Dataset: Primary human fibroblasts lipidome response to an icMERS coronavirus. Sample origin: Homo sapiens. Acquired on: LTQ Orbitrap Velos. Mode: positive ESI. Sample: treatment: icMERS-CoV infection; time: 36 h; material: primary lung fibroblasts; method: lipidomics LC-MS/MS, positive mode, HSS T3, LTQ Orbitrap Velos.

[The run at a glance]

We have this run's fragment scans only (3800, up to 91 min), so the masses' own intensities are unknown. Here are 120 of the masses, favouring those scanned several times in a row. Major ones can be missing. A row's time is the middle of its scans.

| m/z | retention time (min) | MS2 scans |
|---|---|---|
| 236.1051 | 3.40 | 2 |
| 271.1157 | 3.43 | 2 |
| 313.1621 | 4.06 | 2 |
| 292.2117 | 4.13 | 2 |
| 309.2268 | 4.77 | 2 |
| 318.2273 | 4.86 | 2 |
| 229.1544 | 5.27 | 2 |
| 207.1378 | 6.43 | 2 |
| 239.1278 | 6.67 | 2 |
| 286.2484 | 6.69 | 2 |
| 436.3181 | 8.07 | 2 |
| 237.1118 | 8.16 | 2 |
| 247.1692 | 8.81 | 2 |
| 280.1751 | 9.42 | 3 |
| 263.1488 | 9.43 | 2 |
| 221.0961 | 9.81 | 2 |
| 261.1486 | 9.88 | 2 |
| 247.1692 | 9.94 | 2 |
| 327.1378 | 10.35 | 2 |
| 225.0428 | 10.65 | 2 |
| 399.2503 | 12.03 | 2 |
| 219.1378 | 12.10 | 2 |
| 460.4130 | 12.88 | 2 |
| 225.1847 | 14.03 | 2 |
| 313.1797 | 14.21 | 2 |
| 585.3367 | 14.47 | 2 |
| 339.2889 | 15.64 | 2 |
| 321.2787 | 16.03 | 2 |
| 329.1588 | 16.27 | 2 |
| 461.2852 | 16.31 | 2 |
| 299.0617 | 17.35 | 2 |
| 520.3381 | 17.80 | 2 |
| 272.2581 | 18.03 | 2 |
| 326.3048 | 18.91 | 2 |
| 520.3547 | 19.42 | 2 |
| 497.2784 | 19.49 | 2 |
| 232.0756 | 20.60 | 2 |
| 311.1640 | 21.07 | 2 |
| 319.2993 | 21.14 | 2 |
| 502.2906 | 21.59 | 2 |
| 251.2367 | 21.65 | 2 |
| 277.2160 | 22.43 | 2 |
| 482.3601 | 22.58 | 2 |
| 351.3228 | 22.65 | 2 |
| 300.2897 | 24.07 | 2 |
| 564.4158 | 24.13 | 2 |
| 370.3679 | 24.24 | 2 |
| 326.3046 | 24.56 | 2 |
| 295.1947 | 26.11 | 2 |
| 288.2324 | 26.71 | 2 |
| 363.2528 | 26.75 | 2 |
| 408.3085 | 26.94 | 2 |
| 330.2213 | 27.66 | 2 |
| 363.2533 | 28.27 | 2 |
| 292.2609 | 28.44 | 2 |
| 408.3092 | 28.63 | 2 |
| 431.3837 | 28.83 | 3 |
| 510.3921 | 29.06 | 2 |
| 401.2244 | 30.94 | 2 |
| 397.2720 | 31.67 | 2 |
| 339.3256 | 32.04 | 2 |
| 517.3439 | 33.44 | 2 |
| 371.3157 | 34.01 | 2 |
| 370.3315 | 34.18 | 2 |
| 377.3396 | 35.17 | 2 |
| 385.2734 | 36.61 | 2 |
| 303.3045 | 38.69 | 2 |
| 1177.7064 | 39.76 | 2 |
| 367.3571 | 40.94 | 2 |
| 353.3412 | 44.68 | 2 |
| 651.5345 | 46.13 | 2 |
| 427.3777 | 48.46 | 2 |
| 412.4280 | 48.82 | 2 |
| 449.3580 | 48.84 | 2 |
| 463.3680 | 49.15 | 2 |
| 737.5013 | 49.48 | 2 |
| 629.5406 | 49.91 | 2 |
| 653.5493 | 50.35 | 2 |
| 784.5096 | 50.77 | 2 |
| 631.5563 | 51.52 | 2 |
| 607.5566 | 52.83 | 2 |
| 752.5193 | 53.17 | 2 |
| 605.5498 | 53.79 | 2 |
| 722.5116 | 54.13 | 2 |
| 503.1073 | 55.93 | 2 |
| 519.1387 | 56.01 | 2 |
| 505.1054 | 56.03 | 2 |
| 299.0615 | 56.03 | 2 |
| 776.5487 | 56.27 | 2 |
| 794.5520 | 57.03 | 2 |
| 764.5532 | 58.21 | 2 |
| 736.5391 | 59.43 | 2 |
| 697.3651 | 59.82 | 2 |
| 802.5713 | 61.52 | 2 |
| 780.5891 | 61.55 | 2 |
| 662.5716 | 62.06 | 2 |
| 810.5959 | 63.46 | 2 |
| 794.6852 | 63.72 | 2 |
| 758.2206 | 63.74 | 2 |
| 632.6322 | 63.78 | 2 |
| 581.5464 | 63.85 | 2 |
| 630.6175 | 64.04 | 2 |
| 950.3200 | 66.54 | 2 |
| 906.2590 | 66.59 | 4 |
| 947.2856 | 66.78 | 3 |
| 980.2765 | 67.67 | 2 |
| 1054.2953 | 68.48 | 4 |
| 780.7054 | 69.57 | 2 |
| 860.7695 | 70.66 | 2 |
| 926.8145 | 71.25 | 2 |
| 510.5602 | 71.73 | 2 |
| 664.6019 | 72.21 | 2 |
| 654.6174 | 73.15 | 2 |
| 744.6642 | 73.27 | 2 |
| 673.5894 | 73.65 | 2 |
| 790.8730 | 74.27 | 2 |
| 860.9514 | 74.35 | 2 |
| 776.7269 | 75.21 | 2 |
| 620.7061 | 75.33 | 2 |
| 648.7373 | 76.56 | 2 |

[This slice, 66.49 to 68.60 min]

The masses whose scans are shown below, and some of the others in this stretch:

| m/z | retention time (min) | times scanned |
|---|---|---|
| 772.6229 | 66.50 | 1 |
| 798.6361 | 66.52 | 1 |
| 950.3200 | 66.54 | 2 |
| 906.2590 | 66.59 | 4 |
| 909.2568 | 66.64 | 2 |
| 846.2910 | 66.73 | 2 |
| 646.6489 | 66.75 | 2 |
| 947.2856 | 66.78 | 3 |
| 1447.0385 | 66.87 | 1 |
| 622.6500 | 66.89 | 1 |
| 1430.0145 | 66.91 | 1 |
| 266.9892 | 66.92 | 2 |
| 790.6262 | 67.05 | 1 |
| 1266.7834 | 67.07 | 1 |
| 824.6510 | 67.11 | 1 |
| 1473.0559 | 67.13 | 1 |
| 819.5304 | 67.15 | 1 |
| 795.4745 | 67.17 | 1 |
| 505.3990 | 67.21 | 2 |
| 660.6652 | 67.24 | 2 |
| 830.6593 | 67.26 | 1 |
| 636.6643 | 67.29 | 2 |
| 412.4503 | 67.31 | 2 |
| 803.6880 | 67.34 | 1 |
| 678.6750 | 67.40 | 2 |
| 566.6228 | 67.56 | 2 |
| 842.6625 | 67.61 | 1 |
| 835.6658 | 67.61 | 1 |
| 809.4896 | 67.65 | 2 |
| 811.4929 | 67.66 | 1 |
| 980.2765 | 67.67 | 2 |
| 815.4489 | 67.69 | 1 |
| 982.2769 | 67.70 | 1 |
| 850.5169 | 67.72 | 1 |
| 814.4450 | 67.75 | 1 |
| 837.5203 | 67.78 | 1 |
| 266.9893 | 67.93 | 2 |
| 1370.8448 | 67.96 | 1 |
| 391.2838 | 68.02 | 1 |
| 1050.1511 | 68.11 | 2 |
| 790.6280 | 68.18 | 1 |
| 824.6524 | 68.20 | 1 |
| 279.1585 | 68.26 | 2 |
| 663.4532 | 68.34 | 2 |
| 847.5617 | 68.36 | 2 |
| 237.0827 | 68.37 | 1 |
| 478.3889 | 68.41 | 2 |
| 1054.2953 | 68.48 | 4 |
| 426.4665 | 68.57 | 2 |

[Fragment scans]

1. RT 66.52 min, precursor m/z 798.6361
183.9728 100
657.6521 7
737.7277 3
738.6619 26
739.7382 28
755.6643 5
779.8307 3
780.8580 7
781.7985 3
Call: Best ion formula, uncertain: C46H89NO7P+. Some main peaks are unassigned, so the spectrum may be mixed.

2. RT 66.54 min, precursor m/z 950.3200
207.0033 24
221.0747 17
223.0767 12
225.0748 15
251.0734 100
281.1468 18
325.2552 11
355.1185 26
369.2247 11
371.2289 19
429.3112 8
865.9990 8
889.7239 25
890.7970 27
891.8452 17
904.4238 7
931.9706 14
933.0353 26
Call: Reads as siloxane background ion. This scan alone may not settle the call.

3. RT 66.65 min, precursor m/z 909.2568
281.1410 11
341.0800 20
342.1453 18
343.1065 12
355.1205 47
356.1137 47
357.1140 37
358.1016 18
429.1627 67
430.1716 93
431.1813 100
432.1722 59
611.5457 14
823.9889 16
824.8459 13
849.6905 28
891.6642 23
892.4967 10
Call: Reads as siloxane background ion. This scan alone may not settle the call.

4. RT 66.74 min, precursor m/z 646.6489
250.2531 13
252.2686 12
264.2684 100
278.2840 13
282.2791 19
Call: Fragments are those of a ceramide. Mass fits Cer 18:1;O2/25:0, C43H85NO3, as [M+H-H2O]+.

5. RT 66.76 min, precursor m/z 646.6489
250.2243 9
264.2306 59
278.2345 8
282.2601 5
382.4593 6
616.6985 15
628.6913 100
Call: Composition C43H84NO2+; not identified further. This scan alone may not settle the call. Some main peaks are unassigned, so the spectrum may be mixed.

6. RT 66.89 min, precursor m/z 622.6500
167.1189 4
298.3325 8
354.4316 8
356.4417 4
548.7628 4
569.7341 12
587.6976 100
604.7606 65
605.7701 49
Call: Reads as inorganic or metal-containing ion.

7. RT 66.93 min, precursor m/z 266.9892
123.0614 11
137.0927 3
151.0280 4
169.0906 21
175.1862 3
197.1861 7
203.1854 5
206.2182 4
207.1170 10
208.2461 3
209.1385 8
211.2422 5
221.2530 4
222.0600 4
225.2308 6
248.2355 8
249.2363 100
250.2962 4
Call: Reads as inorganic or metal-containing ion. This scan alone may not settle the call.

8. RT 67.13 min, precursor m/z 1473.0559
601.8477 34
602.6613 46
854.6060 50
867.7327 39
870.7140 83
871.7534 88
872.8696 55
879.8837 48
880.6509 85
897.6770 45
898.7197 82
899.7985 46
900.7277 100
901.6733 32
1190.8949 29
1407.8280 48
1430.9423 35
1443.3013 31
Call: Best ion formula, uncertain: C81H152NO17P2+. This scan alone may not settle the call. Some main peaks are unassigned, so the spectrum may be mixed.

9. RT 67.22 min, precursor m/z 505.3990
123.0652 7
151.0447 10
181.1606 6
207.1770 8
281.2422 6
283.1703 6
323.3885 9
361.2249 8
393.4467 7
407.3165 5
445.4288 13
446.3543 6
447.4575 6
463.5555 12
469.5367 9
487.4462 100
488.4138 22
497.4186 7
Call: Best ion formula, uncertain: C30H53N2O4+. This scan alone may not settle the call.

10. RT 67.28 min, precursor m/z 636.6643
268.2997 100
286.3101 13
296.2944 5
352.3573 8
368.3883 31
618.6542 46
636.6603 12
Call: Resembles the [M+H]+ spectrum of Cer 42:0;O2 (m/z 652.6602); the precursor differs by -O. So [M+H]+ of C42H85NO2. The link is tentative.

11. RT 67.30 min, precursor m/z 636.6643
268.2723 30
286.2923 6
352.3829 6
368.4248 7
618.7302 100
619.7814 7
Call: Composition C42H86NO2+; not identified further. This scan alone may not settle the call. Some main peaks are unassigned, so the spectrum may be mixed.

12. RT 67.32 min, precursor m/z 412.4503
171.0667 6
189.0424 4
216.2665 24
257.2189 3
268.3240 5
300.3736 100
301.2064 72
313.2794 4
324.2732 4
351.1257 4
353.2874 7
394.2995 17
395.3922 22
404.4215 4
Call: Composition C27H58NO+; not identified further. This scan alone may not settle the call.

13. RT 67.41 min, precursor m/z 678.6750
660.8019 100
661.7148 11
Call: Best ion formula, uncertain: C44H88NO3+. This scan alone may not settle the call. Some main peaks are unassigned, so the spectrum may be mixed.

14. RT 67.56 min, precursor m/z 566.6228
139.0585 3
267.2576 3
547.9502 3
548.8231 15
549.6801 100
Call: Best ion formula, uncertain: C38H80NO+. This scan alone may not settle the call. Some main peaks are unassigned, so the spectrum may be mixed.

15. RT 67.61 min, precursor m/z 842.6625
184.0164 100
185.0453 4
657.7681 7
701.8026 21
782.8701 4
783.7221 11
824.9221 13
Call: A weak lead: PC 40:2, C48H92NO8P, [M+H]+.

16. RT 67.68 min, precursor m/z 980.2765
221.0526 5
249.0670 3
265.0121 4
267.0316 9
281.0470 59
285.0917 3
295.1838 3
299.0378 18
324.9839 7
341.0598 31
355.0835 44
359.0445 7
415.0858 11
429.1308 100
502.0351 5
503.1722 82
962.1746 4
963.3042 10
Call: Reads as siloxane background ion. This scan alone may not settle the call.

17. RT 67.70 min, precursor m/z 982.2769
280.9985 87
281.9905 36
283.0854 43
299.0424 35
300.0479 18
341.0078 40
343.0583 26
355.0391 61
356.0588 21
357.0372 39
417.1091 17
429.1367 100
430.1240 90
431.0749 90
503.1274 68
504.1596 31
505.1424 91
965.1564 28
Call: Reads as siloxane background ion. This scan alone may not settle the call.

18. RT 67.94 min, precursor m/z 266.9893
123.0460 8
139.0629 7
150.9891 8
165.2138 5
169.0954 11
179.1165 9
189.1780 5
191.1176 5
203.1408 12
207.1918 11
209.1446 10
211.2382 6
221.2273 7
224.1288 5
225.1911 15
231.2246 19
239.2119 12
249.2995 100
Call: Reads as inorganic or metal-containing ion. This scan alone may not settle the call.

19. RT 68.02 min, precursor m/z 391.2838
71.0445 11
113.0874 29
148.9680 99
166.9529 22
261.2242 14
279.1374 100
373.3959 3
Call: Best ion formula, uncertain: C24H39O4+. This scan alone may not settle the call. Some main peaks are unassigned, so the spectrum may be mixed.

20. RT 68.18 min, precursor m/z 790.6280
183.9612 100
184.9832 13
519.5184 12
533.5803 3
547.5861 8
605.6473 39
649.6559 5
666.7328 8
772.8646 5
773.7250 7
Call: Best ion formula, uncertain: C44H89NO8P+. This scan alone may not settle the call. Some main peaks are unassigned, so the spectrum may be mixed.

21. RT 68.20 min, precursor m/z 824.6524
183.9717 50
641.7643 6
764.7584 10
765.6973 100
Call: Best ion formula, uncertain: C48H91NO7P+. Some main peaks are unassigned, so the spectrum may be mixed.

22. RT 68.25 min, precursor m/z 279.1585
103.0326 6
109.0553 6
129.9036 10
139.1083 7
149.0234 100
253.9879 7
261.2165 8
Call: Ion C16H23O4+, likely [M+H]+ of C16H22O4; structure open. Class: Benzene and substituted derivatives.

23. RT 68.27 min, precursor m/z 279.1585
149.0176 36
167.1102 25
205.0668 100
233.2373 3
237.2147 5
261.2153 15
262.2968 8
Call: Composition C16H23O4+; not identified further. This scan alone may not settle the call. Some main peaks are unassigned, so the spectrum may be mixed.

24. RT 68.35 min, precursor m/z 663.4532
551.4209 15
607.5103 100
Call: Composition C42H64O4P+; not identified further. This scan alone may not settle the call. Some main peaks are unassigned, so the spectrum may be mixed.

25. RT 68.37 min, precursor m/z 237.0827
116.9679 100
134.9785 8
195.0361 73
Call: Reads as inorganic or metal-containing ion.

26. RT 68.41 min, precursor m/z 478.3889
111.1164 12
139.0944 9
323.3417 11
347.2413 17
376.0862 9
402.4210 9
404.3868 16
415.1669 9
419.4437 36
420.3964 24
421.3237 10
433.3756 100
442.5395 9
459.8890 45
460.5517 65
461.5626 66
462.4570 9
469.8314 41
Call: Best ion formula, uncertain: C29H52NO4+. Some main peaks are unassigned, so the spectrum may be mixed.

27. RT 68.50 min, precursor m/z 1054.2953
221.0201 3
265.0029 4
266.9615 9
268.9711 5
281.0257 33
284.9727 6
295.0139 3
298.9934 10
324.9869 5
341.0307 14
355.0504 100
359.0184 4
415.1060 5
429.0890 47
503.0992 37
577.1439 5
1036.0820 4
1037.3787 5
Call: Reads as siloxane background ion. This scan alone may not settle the call.

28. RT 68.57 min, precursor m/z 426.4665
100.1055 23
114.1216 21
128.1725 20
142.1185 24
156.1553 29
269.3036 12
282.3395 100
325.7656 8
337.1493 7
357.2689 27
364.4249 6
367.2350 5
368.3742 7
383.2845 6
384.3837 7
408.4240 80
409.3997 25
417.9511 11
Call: Best ion formula, uncertain: C28H60NO+. This scan alone may not settle the call. Some main peaks are unassigned, so the spectrum may be mixed.

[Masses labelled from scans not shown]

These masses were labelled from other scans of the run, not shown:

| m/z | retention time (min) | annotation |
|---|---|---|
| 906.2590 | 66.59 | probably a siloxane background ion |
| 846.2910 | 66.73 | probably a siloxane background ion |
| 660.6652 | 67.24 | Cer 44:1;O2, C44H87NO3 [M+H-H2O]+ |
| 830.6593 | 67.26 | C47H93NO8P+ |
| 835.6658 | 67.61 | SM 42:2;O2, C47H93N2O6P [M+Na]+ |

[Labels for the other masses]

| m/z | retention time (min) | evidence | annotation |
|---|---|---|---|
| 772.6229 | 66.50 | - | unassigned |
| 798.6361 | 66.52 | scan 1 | tentatively C46H89NO7P+ (the spectrum may be mixed) |
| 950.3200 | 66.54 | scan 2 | probably a siloxane background ion |
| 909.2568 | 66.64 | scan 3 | probably a siloxane background ion |
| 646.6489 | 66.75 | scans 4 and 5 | Cer 18:1;O2/25:0, C43H85NO3 [M+H-H2O]+ |
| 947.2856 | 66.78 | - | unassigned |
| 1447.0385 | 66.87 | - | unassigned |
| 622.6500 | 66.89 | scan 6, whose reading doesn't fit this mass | unassigned |
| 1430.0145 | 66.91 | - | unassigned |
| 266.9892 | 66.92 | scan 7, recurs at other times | probably an inorganic or metal-containing ion (perhaps background, or a peak's tail) |
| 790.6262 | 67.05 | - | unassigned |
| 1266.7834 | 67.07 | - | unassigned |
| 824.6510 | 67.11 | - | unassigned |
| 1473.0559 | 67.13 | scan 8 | tentatively C81H152NO17P2+ (the spectrum may be mixed) |
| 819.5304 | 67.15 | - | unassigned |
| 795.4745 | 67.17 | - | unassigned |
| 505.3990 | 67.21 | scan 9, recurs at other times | tentatively C30H53N2O4+ (perhaps background, or a peak's tail) |
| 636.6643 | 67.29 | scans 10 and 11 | probably C42H85NO2 [M+H]+ |
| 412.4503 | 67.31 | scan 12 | probably C27H58NO+ |
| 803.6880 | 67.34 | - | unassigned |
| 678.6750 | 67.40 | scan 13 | tentatively C44H88NO3+ (the spectrum may be mixed) |
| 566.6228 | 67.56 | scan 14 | tentatively C38H80NO+ (the spectrum may be mixed) |
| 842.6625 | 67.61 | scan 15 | tentatively PC 40:2, C48H92NO8P [M+H]+ |
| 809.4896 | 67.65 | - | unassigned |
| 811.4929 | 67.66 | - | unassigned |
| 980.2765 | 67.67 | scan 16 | probably a siloxane background ion |
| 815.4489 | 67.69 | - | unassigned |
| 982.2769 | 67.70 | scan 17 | probably a siloxane background ion |
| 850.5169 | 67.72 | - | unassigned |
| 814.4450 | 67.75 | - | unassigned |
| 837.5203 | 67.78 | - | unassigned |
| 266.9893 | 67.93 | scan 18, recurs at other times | probably an inorganic or metal-containing ion (perhaps background, or a peak's tail) |
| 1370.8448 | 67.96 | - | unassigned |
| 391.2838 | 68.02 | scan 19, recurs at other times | tentatively C24H39O4+ (the spectrum may be mixed) (perhaps background, or a peak's tail) |
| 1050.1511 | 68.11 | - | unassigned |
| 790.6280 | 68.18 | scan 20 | tentatively C44H89NO8P+ (the spectrum may be mixed) |
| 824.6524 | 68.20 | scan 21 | tentatively C48H91NO7P+ (the spectrum may be mixed) |
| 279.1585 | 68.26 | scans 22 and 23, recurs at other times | probably C16H22O4 [M+H]+ (perhaps background, or a peak's tail) |
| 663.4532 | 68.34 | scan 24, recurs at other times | probably C42H64O4P+ (the spectrum may be mixed) (perhaps background, or a peak's tail) |
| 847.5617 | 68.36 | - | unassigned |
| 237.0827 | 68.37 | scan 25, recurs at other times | probably an inorganic or metal-containing ion (perhaps background, or a peak's tail) |
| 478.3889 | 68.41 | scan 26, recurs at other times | tentatively C29H52NO4+ (the spectrum may be mixed) (perhaps background, or a peak's tail) |
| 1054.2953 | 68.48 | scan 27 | probably a siloxane background ion |
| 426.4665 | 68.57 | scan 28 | tentatively C28H60NO+ (the spectrum may be mixed) |